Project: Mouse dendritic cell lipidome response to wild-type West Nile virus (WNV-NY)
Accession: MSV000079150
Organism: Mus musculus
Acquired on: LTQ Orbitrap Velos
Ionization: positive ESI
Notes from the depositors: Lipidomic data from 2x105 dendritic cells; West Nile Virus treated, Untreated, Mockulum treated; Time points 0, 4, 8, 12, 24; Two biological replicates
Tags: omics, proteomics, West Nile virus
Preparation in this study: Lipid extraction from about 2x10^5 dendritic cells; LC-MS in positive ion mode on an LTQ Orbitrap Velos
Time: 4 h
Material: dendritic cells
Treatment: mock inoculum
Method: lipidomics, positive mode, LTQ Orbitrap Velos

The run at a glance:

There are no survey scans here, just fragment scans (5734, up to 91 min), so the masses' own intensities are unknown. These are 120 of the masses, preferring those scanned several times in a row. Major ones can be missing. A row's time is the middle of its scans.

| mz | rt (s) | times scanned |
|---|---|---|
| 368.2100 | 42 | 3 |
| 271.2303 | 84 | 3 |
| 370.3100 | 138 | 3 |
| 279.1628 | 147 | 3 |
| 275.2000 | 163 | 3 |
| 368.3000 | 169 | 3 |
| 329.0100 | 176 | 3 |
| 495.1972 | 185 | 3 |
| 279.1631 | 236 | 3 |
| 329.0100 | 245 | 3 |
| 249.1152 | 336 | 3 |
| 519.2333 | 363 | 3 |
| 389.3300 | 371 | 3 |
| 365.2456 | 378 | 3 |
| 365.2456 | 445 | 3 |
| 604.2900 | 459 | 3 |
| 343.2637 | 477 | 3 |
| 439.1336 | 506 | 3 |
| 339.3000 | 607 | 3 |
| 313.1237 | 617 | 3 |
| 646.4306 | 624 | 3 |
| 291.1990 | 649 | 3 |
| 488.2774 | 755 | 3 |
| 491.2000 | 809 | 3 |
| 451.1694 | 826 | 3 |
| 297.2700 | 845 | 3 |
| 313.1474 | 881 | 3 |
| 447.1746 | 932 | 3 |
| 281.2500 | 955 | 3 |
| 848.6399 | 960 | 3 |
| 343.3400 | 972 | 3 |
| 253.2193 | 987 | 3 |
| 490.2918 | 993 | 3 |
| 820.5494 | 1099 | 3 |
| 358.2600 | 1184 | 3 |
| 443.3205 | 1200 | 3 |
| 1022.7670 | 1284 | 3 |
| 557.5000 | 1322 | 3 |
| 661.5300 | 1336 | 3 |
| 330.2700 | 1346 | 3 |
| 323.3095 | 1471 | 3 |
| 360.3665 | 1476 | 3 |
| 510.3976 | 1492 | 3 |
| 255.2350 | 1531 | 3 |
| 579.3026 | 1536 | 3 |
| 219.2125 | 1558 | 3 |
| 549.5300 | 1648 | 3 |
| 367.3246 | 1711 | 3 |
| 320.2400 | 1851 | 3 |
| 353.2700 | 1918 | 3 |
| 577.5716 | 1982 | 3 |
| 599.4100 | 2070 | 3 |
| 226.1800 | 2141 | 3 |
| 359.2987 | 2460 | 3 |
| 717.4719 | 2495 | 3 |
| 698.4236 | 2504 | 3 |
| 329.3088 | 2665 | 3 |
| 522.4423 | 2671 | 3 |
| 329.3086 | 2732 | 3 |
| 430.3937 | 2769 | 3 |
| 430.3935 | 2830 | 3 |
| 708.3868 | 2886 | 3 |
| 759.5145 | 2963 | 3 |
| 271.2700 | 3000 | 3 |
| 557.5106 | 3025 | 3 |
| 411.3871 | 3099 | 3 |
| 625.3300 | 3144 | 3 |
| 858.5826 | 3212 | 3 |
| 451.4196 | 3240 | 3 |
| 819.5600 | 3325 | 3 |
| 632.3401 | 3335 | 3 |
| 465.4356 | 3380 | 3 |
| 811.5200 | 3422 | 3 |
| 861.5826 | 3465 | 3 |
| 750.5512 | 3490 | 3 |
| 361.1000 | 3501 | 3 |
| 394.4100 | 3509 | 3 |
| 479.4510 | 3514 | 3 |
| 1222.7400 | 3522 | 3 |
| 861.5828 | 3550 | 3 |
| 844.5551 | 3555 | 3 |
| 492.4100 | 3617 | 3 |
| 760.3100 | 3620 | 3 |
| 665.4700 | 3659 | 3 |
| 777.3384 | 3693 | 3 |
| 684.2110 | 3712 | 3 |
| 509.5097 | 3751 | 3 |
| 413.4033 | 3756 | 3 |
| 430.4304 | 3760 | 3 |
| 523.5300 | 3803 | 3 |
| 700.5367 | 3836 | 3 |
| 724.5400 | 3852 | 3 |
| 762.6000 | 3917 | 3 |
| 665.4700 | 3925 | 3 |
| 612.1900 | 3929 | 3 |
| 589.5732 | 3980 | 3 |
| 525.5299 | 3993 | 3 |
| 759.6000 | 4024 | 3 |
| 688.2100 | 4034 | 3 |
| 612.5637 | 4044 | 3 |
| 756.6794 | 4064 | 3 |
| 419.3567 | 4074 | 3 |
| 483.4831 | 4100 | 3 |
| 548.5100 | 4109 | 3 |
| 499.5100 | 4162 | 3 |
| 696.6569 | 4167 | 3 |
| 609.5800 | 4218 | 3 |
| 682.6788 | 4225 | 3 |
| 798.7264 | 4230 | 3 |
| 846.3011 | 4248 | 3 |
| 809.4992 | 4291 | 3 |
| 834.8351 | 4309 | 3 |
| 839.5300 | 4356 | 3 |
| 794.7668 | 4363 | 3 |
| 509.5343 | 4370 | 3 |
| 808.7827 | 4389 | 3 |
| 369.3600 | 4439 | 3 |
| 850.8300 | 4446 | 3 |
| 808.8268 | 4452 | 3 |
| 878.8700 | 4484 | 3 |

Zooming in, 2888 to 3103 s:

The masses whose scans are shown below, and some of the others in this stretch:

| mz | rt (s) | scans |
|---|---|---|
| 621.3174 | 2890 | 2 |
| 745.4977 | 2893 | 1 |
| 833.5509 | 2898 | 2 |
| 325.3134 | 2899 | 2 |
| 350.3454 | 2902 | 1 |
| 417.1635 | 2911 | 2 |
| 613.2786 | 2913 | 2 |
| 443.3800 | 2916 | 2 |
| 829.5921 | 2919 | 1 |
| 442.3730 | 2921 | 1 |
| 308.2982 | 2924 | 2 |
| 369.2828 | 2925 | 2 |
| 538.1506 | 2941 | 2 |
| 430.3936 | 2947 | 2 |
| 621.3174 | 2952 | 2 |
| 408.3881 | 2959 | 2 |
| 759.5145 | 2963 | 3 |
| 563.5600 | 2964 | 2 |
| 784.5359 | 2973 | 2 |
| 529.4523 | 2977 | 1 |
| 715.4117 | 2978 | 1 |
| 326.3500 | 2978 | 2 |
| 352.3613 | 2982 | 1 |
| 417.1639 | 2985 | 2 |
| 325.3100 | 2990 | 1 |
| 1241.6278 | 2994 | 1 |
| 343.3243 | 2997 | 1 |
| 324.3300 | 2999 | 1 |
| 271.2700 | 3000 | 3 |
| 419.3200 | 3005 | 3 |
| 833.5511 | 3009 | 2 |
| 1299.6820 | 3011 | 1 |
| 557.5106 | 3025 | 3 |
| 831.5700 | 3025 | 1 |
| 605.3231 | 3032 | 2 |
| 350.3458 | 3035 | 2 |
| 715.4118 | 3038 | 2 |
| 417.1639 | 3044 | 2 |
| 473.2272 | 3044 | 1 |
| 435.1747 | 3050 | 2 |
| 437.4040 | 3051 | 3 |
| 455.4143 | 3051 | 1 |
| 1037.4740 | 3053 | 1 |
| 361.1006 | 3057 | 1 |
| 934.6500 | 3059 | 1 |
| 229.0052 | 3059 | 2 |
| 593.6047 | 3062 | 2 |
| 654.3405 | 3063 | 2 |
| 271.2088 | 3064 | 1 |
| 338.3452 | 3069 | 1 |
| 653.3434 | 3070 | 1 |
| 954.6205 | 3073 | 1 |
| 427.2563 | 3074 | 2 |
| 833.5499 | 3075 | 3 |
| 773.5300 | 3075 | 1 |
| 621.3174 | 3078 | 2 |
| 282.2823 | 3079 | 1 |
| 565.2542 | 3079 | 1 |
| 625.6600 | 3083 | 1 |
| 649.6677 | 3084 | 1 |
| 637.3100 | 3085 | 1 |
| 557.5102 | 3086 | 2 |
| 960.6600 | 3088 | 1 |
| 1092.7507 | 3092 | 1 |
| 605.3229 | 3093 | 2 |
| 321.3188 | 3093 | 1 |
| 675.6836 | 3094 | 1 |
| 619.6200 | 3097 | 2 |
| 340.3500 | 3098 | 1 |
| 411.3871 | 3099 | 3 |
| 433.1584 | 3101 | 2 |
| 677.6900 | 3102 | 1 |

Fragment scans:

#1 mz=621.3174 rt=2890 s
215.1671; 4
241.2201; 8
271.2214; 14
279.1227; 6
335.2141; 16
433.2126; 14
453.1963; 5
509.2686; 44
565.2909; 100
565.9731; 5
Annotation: Likely formula C33H50O7P2 ([M+H]+, ion C33H51O7P2+). Likely class: Benzene and substituted derivatives. This scan alone may not settle the call.
Possible structures for C33H50O7P2 [M+H]+ (probability):
CC(C)(C)c1ccc(OP2OCC3(CO2)COP(=O)(Oc2ccc(C(C)(C)C)cc2C(C)(C)C)OC3)c(C(C)(C)C)c1, p=29%
CC(C)(C)c1ccc(OP2(=O)OCC3(CO2)COP(=O)(c2ccc(C(C)(C)C)cc2C(C)(C)C)OC3)c(C(C)(C)C)c1 (in silico), p=3%
none of these, p=68%
Assigned peaks:
241.2201 C15H29O2+
433.2126 C24H35O3P2+
565.2909 C30H47O6P2+ (C3H4O lost)

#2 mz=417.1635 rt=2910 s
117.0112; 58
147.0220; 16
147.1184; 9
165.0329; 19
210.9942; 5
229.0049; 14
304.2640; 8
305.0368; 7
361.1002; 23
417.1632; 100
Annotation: Tentatively CC(C)(C)c1ccc(OP2OCC3(COP(O)OC3)CO2)c(C(C)(C)C)c1 or a related isomer (C19H30O6P2, [M+H]+).
Possible structures for C19H30O6P2 [M+H]+ (probability):
CC(C)(C)c1ccc(OP2OCC3(COP(O)OC3)CO2)c(C(C)(C)C)c1, p=35%
CC(C)(C)c1cccc(C(C)(C)C)c1OP1OCC2(COP(O)OC2)CO1 (in silico), p=3%
none of these, p=62%
Assigned peaks:
147.0220 C5H8O3P+
147.1184 C11H15+
210.9942 C5H9O5P2+
229.0049 C5H11O6P2+
305.0368 C11H15O6P2+
361.1002 C15H23O6P2+ (C4H8 lost)
417.1632 C19H31O6P2+ precursor

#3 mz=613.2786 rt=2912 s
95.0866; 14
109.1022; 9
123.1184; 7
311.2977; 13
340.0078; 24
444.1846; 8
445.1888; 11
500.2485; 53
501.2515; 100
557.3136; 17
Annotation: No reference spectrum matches. No formula scored well. Small ions: 123.1184 C9H15+, 109.1022 C8H13+, 95.0866 C7H11+.

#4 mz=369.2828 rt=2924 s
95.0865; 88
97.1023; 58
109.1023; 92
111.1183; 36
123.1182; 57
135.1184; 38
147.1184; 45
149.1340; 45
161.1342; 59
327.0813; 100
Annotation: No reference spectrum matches. No formula scored well. Small ions: 161.1342 C12H17+, 149.1340 C11H17+, 147.1184 C11H15+, 135.1184 C10H15+, 123.1182 C9H15+, 111.1183 C8H15+, 109.1023 C8H13+, 97.1023 C7H13+, 95.0865 C7H11+.

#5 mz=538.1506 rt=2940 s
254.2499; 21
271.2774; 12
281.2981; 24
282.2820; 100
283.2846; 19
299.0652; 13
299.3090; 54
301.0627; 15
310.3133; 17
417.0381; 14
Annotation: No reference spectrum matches. No formula scored well.

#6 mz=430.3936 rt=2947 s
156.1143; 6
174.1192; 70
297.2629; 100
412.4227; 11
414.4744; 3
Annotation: Ion formula C25H52NO4+; adduct and structure open. This scan alone may not settle the call. Some main peaks are unassigned, so the spectrum may be mixed.

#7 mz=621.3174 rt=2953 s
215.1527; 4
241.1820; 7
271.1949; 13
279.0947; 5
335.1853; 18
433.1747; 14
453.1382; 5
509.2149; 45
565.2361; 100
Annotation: Ion formula C33H51O7P2+; adduct and structure open. This scan alone may not settle the call. Some main peaks are unassigned, so the spectrum may be mixed.

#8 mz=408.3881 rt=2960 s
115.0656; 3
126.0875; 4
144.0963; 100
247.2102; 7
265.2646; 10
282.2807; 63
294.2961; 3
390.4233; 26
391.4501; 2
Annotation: Ion formula C26H50NO2+; adduct and structure open. This scan alone may not settle the call. Some main peaks are unassigned, so the spectrum may be mixed.

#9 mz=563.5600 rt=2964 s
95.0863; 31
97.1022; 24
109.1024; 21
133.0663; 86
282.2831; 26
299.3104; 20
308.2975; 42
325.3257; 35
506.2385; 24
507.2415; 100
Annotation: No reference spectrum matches. No formula scored well. Small ions: 109.1024 C8H13+, 97.1022 C7H13+, 95.0863 C7H11+.

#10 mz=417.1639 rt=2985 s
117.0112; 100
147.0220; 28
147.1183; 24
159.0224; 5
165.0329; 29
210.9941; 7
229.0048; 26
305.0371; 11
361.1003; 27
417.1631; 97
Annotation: Tentatively CC(C)(C)c1ccc(OP2OCC3(COP(O)OC3)CO2)c(C(C)(C)C)c1 or a related isomer (C19H30O6P2, [M+H]+).
Possible structures for C19H30O6P2 [M+H]+ (probability):
CC(C)(C)c1ccc(OP2OCC3(COP(O)OC3)CO2)c(C(C)(C)C)c1, p=35%
CC(C)(C)c1cccc(C(C)(C)C)c1OP1OCC2(COP(O)OC2)CO1 (in silico), p=3%
none of these, p=62%
Assigned peaks:
147.0220 C5H8O3P+
147.1183 C11H15+
159.0224 C6H8O3P+
210.9941 C5H9O5P2+
229.0048 C5H11O6P2+
305.0371 C11H15O6P2+
361.1003 C15H23O6P2+ (C4H8 lost)
417.1631 C19H31O6P2+ precursor

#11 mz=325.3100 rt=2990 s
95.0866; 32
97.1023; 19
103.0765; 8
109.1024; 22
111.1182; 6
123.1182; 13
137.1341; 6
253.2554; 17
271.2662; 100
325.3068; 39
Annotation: Ion formula C21H41O2+; adduct and structure open.
Possible structures (probability):
cyclobutyl heptadecanoate, CCCCCCCCCCCCCCCCC(=O)OC1CCC1 as [M+H]+, p=18%
CCCCCCCCCCCCCCCCC(=O)OC(C)C(C)O as [M+H-H2O]+, p=3%
none of these, p=79%
Assigned peaks:
95.0866 C7H11+
97.1023 C7H13+
103.0765 C5H11O2+
109.1024 C8H13+
111.1182 C8H15+
123.1182 C9H15+
137.1341 C10H17+
253.2554 C17H33O+ (C4H8O lost)
271.2662 C17H35O2+ (C4H6 lost)

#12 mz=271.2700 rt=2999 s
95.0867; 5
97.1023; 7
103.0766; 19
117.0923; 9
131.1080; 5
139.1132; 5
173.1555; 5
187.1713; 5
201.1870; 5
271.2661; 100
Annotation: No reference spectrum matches. No formula scored well.

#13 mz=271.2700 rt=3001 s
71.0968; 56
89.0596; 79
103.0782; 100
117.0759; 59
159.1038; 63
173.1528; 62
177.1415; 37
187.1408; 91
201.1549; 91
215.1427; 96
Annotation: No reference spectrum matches. No formula scored well.

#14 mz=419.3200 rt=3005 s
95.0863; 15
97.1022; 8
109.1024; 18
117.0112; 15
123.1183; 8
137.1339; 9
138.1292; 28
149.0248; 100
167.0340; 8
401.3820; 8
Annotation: Likely formula C26H42O4 ([M+H]+, ion C26H43O4+). Likely class: Benzene and substituted derivatives.
Possible structures for C26H42O4 [M+H]+ (probability):
Diisononyl phthalate, CC(C)CCCCCCOC(=O)c1ccccc1C(=O)OCCCCCCC(C)C, p=4%
Octyl decyl phthalate, CCCCCCCCCCOC(=O)c1ccccc1C(=O)OCCCCCCCC, p=4%
Dinonyl phthalate, CCCCCCCCCOC(=O)c1ccccc1C(=O)OCCCCCCCCC, p=4%
none of these, p=88%
Assigned peaks:
95.0863 C7H11+
97.1022 C7H13+
109.1024 C8H13+
123.1183 C9H15+
137.1339 C10H17+
149.0248 C8H5O3+

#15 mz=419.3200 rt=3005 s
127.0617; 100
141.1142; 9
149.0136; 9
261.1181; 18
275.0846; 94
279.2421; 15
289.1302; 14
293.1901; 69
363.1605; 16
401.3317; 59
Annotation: Ion formula C26H43O4+; adduct and structure open. This scan alone may not settle the call. Some main peaks are unassigned, so the spectrum may be mixed.

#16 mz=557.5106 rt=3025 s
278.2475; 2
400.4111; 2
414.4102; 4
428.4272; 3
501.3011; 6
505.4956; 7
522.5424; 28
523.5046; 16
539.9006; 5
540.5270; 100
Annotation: Ion formula C36H65N2O2+; adduct and structure open. This scan alone may not settle the call. Some main peaks are unassigned, so the spectrum may be mixed.

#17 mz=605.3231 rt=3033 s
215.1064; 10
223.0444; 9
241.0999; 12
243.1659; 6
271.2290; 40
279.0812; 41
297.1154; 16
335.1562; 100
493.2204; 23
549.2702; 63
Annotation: [M+H]+ of C33H50O6P2, probably Bis (2,4-di-tert-butylphenyl) pentaerythritol diphosphite, CC(C)(C)c1ccc(OP2OCC3(CO2)COP(Oc2ccc(C(C)(C)C)cc2C(C)(C)C)OC3)c(C(C)(C)C)c1. This scan alone may not settle the call.
Possible structures for C33H50O6P2 [M+H]+ (probability):
Bis (2,4-di-tert-butylphenyl) pentaerythritol diphosphite, CC(C)(C)c1ccc(OP2OCC3(CO2)COP(Oc2ccc(C(C)(C)C)cc2C(C)(C)C)OC3)c(C(C)(C)C)c1, p=73%
none of these, p=27%
Assigned peaks:
241.0999 C12H18O3P+
271.2290 C16H31O3+
335.1562 C15H29O4P2+

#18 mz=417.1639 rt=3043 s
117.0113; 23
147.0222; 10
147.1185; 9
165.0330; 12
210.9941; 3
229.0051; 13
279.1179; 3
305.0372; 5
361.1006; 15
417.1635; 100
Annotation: Tentatively CC(C)(C)c1ccc(OP2OCC3(COP(O)OC3)CO2)c(C(C)(C)C)c1 or a related isomer (C19H30O6P2, [M+H]+).
Possible structures for C19H30O6P2 [M+H]+ (probability):
CC(C)(C)c1ccc(OP2OCC3(COP(O)OC3)CO2)c(C(C)(C)C)c1, p=35%
CC(C)(C)c1cccc(C(C)(C)C)c1OP1OCC2(COP(O)OC2)CO1 (in silico), p=3%
none of these, p=62%
Assigned peaks:
147.0222 C5H8O3P+
147.1185 C11H15+
210.9941 C5H9O5P2+
229.0051 C5H11O6P2+
279.1179 C15H20O3P+
305.0372 C11H15O6P2+
361.1006 C15H23O6P2+ (C4H8 lost)
417.1635 C19H31O6P2+ precursor

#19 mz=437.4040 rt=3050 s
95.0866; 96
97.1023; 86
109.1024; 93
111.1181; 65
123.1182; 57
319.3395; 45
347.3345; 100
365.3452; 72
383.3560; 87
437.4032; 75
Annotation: Best ion formula, uncertain: C28H53O3+.
Assigned peaks:
95.0866 C7H11+
97.1023 C7H13+
109.1024 C8H13+
111.1181 C8H15+
123.1182 C9H15+
319.3395 C23H43+
347.3345 C24H43O+ (C4H10O2 lost)
365.3452 C24H45O2+ (C4H8O lost)
383.3560 C24H47O3+ (C4H6 lost)
437.4032 C28H53O3+ precursor

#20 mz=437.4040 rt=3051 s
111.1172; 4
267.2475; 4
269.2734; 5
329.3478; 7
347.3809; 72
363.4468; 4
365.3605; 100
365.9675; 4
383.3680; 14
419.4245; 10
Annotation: Best ion formula, uncertain: C28H53O3+. This scan alone may not settle the call. Some main peaks are unassigned, so the spectrum may be mixed.

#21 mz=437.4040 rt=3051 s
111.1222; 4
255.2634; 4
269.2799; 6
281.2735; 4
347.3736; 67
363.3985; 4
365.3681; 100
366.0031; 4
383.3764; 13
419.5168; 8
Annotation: Best ion formula, uncertain: C28H53O3+. This scan alone may not settle the call. Some main peaks are unassigned, so the spectrum may be mixed.

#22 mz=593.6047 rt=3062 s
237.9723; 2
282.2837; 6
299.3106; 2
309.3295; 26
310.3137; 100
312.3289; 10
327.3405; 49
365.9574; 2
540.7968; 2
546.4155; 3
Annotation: [M+H]+ of C38H76N2O2; probably CCCCCCCCCCCCCCCCCC(=O)NCCNC(=O)CCCCCCCCCCCCCCCCC or a near isomer. Likely class: Fatty Acyls.
Assigned peaks:
282.2837 C18H36NO+
309.3295 C20H41N2+
310.3137 C20H40NO+
312.3289 C20H42NO+
327.3405 C20H43N2O+

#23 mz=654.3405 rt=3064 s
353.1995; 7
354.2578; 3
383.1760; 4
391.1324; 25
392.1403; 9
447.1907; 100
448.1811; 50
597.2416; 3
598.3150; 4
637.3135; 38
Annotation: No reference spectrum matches. Formula candidates: C30H56NO10S2+, score 0.09. Losses from the precursor: NH3 to 637.3135.

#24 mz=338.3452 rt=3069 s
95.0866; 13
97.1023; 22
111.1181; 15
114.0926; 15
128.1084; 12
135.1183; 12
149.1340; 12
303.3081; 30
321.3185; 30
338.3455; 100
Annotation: Likely formula C22H43NO ([M+H]+, ion C22H44NO+). Likely class: Fatty Acyls.
Assigned peaks:
95.0866 C7H11+
97.1023 C7H13+
111.1181 C8H15+
114.0926 C6H12NO+
128.1084 C7H14NO+
135.1183 C10H15+
149.1340 C11H17+
303.3081 C22H39+ (H2O + NH3 lost)
321.3185 C22H41O+ (NH3 lost)
338.3455 C22H44NO+ precursor

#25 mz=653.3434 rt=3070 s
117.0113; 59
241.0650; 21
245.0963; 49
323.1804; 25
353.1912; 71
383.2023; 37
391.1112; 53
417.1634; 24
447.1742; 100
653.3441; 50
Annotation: Best ion formula, uncertain: C34H55O8P2+.
Assigned peaks:
241.0650 C11H14O4P+
245.0963 C11H18O4P+
323.1804 C18H28O3P+
353.1912 C19H30O4P+
383.2023 C20H32O5P+
391.1112 C16H25O7P2+
417.1634 C19H31O6P2+
447.1742 C20H33O7P2+
653.3441 C34H55O8P2+ precursor

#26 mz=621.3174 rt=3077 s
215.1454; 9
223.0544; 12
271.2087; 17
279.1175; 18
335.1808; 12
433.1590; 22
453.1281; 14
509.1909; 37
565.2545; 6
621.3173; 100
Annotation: Likely formula C33H50O7P2 ([M+H]+, ion C33H51O7P2+). Likely class: Benzene and substituted derivatives.
Assigned peaks:
215.1454 C15H19O+
223.0544 C11H12O3P+
271.2087 C19H27O+
279.1175 C15H20O3P+
433.1590 C19H31O7P2+
453.1281 C21H27O7P2+
509.1909 C25H35O7P2+
565.2545 C29H43O7P2+ (C4H8 lost)
621.3173 C33H51O7P2+ precursor

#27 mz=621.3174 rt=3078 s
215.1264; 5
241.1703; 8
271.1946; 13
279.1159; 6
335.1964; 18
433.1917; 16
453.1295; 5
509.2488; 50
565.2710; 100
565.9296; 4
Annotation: Ion formula C33H51O7P2+; adduct and structure open. This scan alone may not settle the call.

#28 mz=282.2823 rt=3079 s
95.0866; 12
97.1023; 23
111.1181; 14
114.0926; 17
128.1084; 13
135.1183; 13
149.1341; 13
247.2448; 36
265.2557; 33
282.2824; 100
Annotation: Tentatively the lipid FA 18:1 amide (C18H35NO, [M+H]+).
Assigned peaks:
95.0866 C7H11+
97.1023 C7H13+
111.1181 C8H15+
114.0926 C6H12NO+
128.1084 C7H14NO+
135.1183 C10H15+
149.1341 C11H17+
247.2448 C18H31+ (H2O + NH3 lost)
265.2557 C18H33O+ (NH3 lost)
282.2824 C18H36NO+ precursor

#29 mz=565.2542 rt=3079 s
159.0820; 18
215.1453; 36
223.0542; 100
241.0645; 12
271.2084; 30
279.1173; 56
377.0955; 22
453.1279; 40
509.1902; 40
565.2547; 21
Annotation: Best ion formula, uncertain: C29H43O7P2+.
Assigned peaks:
159.0820 C11H11O+
215.1453 C15H19O+
223.0542 C11H12O3P+
241.0645 C11H14O4P+
271.2084 C19H27O+
279.1173 C15H20O3P+
377.0955 C15H23O7P2+
453.1279 C21H27O7P2+
509.1902 C25H35O7P2+ (C4H8 lost)
565.2547 C29H43O7P2+ precursor

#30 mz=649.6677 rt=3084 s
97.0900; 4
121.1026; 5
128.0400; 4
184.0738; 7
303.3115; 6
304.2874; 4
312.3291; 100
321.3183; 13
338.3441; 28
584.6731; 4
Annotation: Best ion formula, uncertain: C42H85N2O2+.
Assigned peaks:
121.1026 C9H13+
312.3291 C20H42NO+
321.3183 C22H41O+
338.3441 C22H44NO+

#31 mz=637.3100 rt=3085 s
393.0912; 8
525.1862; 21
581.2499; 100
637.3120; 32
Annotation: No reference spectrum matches. Formula candidates: C29H49O15+, score 0.45. Losses from the precursor: C4H8 to 581.2499.

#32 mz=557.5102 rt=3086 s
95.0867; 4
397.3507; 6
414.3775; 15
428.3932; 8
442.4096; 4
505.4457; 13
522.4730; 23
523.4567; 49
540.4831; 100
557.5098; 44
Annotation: Likely formula C36H64N2O2 ([M+H]+, ion C36H65N2O2+).
Assigned peaks:
95.0867 C7H11+
397.3507 C28H45O+
414.3775 C28H48NO+
428.3932 C29H50NO+
442.4096 C30H52NO+
522.4730 C36H60NO+ (H2O + NH3 lost)
540.4831 C36H62NO2+ (NH3 lost)
557.5098 C36H65N2O2+ precursor

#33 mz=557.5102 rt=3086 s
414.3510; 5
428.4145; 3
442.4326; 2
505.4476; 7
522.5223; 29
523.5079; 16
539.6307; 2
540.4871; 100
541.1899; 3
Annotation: Likely formula C36H64N2O2 ([M+H]+, ion C36H65N2O2+). This scan alone may not settle the call.
Assigned peaks:
540.4871 C36H62NO2+ (NH3 lost)

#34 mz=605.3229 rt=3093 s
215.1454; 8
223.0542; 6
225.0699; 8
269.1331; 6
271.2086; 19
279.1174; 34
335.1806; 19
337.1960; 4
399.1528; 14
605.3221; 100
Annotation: [M+H]+ of C33H50O6P2; best candidate, uncertain: Bis (2,4-di-tert-butylphenyl) pentaerythritol diphosphite, CC(C)(C)c1ccc(OP2OCC3(CO2)COP(Oc2ccc(C(C)(C)C)cc2C(C)(C)C)OC3)c(C(C)(C)C)c1. Likely class: Benzene and substituted derivatives. This scan alone may not settle the call.
Possible structures for C33H50O6P2 [M+H]+ (probability):
Bis (2,4-di-tert-butylphenyl) pentaerythritol diphosphite, CC(C)(C)c1ccc(OP2OCC3(CO2)COP(Oc2ccc(C(C)(C)C)cc2C(C)(C)C)OC3)c(C(C)(C)C)c1, p=65%
none of these, p=35%
Assigned peaks:
215.1454 C15H19O+
223.0542 C11H12O3P+
225.0699 C11H14O3P+
269.1331 C14H22O3P+
271.2086 C19H27O+
279.1174 C15H20O3P+
337.1960 C19H30O3P+
399.1528 C19H29O5P2+
605.3221 C33H51O6P2+ precursor

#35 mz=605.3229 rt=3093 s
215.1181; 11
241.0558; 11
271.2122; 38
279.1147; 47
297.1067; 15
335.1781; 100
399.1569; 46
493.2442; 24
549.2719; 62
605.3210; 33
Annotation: [M+H]+ of C33H50O6P2; best candidate, uncertain: Bis (2,4-di-tert-butylphenyl) pentaerythritol diphosphite, CC(C)(C)c1ccc(OP2OCC3(CO2)COP(Oc2ccc(C(C)(C)C)cc2C(C)(C)C)OC3)c(C(C)(C)C)c1. Likely class: Benzene and substituted derivatives. This scan alone may not settle the call.
Possible structures for C33H50O6P2 [M+H]+ (probability):
Bis (2,4-di-tert-butylphenyl) pentaerythritol diphosphite, CC(C)(C)c1ccc(OP2OCC3(CO2)COP(Oc2ccc(C(C)(C)C)cc2C(C)(C)C)OC3)c(C(C)(C)C)c1, p=67%
none of these, p=33%
Assigned peaks:
279.1147 C8H25O6P2+
335.1781 C12H33O6P2+
605.3210 C33H51O6P2+ precursor

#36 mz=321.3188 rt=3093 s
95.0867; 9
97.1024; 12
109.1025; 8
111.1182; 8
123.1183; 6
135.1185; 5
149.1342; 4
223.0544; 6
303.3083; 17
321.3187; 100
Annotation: Ion formula C22H41O+; adduct and structure open. Likely class: Fatty Acyls.
Assigned peaks:
95.0867 C7H11+
97.1024 C7H13+
109.1025 C8H13+
111.1182 C8H15+
123.1183 C9H15+
135.1185 C10H15+
149.1342 C11H17+
303.3083 C22H39+ (H2O lost)
321.3187 C22H41O+ precursor

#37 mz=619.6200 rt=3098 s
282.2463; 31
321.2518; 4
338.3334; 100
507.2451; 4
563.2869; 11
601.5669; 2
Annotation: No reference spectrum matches. Formula candidates: C40H79N2O2+, score 0.52. The first would be C40H78N2O2 as [M+H]+.

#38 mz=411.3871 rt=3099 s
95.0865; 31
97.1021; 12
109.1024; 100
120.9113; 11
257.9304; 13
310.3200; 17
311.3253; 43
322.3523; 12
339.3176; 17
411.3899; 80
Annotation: Best ion formula, uncertain: C26H51O3+.
Possible structures for C26H50O3 [M+H]+ (probability):
octyl (Z,12R)-12-hydroxyoctadec-9-enoate, CCCCCCCCOC(=O)CCCCCCCC=CCC(O)CCCCCC, p=12%
none of these, p=88%
Assigned peaks:
95.0865 C7H11+
97.1021 C7H13+
109.1024 C8H13+
411.3899 C26H51O3+ precursor

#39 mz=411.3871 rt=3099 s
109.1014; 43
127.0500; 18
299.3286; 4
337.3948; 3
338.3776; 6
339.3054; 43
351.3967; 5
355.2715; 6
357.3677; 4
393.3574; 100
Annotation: Best ion formula, uncertain: C26H51O3+. This scan alone may not settle the call. Some main peaks are unassigned, so the spectrum may be mixed.

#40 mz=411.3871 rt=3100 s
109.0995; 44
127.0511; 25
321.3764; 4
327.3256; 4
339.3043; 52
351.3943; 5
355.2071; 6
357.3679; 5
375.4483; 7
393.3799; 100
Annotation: Best ion formula, uncertain: C26H51O3+.

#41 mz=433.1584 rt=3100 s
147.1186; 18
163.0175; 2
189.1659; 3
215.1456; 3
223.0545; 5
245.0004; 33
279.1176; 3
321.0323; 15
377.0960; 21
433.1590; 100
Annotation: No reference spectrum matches. Formula candidates: C19H31O7P2+, score 0.14. Losses from the precursor: C4H8 to 377.0960. Small ions: 147.1186 C11H15+.

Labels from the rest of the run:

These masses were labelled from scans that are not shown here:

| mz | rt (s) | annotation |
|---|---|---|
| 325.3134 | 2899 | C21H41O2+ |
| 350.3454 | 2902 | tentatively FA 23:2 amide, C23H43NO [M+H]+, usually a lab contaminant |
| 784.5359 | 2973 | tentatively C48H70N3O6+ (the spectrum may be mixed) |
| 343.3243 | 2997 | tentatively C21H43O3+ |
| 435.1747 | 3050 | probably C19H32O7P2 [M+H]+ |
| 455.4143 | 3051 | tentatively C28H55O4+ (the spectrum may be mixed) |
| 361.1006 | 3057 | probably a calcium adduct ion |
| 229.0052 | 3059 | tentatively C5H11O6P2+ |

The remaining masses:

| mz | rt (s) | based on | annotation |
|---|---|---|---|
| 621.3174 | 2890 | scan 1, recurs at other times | probably C33H50O7P2 [M+H]+ (perhaps background, or a peak's tail) |
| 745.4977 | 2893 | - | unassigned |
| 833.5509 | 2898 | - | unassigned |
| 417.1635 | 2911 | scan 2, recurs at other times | tentatively CC(C)(C)c1ccc(OP2OCC3(COP(O)OC3)CO2)c(C(C)(C)C)c1 or an isomer, C19H30O6P2 [M+H]+, usually a lab contaminant (perhaps background, or a peak's tail) |
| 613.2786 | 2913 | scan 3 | unassigned |
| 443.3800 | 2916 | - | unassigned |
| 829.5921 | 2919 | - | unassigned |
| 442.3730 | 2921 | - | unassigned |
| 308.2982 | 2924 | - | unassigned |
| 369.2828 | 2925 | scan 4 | unassigned |
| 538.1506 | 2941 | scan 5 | unassigned |
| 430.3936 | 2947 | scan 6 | probably C25H52NO4+ (the spectrum may be mixed) |
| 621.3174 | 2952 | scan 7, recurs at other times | probably C33H51O7P2+ (the spectrum may be mixed) (perhaps background, or a peak's tail) |
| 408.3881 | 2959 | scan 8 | probably C26H50NO2+ (the spectrum may be mixed) |
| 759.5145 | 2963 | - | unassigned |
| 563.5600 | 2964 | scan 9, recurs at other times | unassigned (perhaps background, or a peak's tail) |
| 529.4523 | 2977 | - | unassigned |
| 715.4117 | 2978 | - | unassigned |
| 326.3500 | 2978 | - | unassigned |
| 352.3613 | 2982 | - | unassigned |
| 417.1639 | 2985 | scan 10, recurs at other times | tentatively CC(C)(C)c1ccc(OP2OCC3(COP(O)OC3)CO2)c(C(C)(C)C)c1 or an isomer, C19H30O6P2 [M+H]+, usually a lab contaminant (perhaps background, or a peak's tail) |
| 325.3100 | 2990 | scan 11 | C21H41O2+ |
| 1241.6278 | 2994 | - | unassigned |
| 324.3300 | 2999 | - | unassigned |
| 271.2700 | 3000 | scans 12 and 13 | unassigned |
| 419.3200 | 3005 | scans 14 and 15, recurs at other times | probably C26H42O4 [M+H]+ (perhaps background, or a peak's tail) |
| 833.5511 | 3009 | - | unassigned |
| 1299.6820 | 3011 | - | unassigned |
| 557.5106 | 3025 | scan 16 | probably C36H65N2O2+ (the spectrum may be mixed) |
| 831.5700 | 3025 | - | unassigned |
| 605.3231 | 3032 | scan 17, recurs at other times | likely Bis (2,4-di-tert-butylphenyl) pentaerythritol diphosphite, C33H50O6P2 [M+H]+, usually a lab contaminant (perhaps background, or a peak's tail) |
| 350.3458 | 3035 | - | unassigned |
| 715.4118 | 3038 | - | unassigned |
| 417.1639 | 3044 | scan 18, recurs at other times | tentatively CC(C)(C)c1ccc(OP2OCC3(COP(O)OC3)CO2)c(C(C)(C)C)c1 or an isomer, C19H30O6P2 [M+H]+, usually a lab contaminant (perhaps background, or a peak's tail) |
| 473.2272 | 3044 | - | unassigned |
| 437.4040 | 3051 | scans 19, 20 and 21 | tentatively C28H53O3+ |
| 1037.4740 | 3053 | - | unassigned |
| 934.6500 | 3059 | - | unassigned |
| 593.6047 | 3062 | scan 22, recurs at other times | likely CCCCCCCCCCCCCCCCCC(=O)NCCNC(=O)CCCCCCCCCCCCCCCCC or an isomer, C38H76N2O2 [M+H]+, usually a lab contaminant (perhaps background, or a peak's tail) |
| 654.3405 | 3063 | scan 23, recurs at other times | unassigned (perhaps background, or a peak's tail) |
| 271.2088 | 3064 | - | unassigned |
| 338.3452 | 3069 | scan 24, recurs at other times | probably C22H43NO [M+H]+ (perhaps background, or a peak's tail) |
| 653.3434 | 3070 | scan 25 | tentatively C34H55O8P2+ |
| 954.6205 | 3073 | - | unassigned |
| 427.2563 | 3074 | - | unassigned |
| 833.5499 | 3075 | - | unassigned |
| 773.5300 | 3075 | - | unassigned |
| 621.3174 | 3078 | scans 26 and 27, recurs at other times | probably C33H50O7P2 [M+H]+ (perhaps background, or a peak's tail) |
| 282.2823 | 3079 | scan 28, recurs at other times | tentatively FA 18:1 amide, C18H35NO [M+H]+, usually a lab contaminant (perhaps background, or a peak's tail) |
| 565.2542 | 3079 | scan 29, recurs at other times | tentatively C29H43O7P2+ (perhaps background, or a peak's tail) |
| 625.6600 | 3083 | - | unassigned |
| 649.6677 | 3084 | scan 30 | tentatively C42H85N2O2+ |
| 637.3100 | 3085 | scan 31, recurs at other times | unassigned (perhaps background, or a peak's tail) |
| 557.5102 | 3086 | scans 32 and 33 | probably C36H64N2O2 [M+H]+ |
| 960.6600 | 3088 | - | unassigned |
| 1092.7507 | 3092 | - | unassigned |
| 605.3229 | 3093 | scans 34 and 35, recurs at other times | tentatively Bis (2,4-di-tert-butylphenyl) pentaerythritol diphosphite, C33H50O6P2 [M+H]+, usually a lab contaminant (perhaps background, or a peak's tail) |
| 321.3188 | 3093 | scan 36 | C22H41O+ |
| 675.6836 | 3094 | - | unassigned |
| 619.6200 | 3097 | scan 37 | unassigned |
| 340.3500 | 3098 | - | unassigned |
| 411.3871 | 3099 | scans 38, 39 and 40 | tentatively C26H51O3+ |
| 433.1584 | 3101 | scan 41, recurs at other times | unassigned (perhaps background, or a peak's tail) |
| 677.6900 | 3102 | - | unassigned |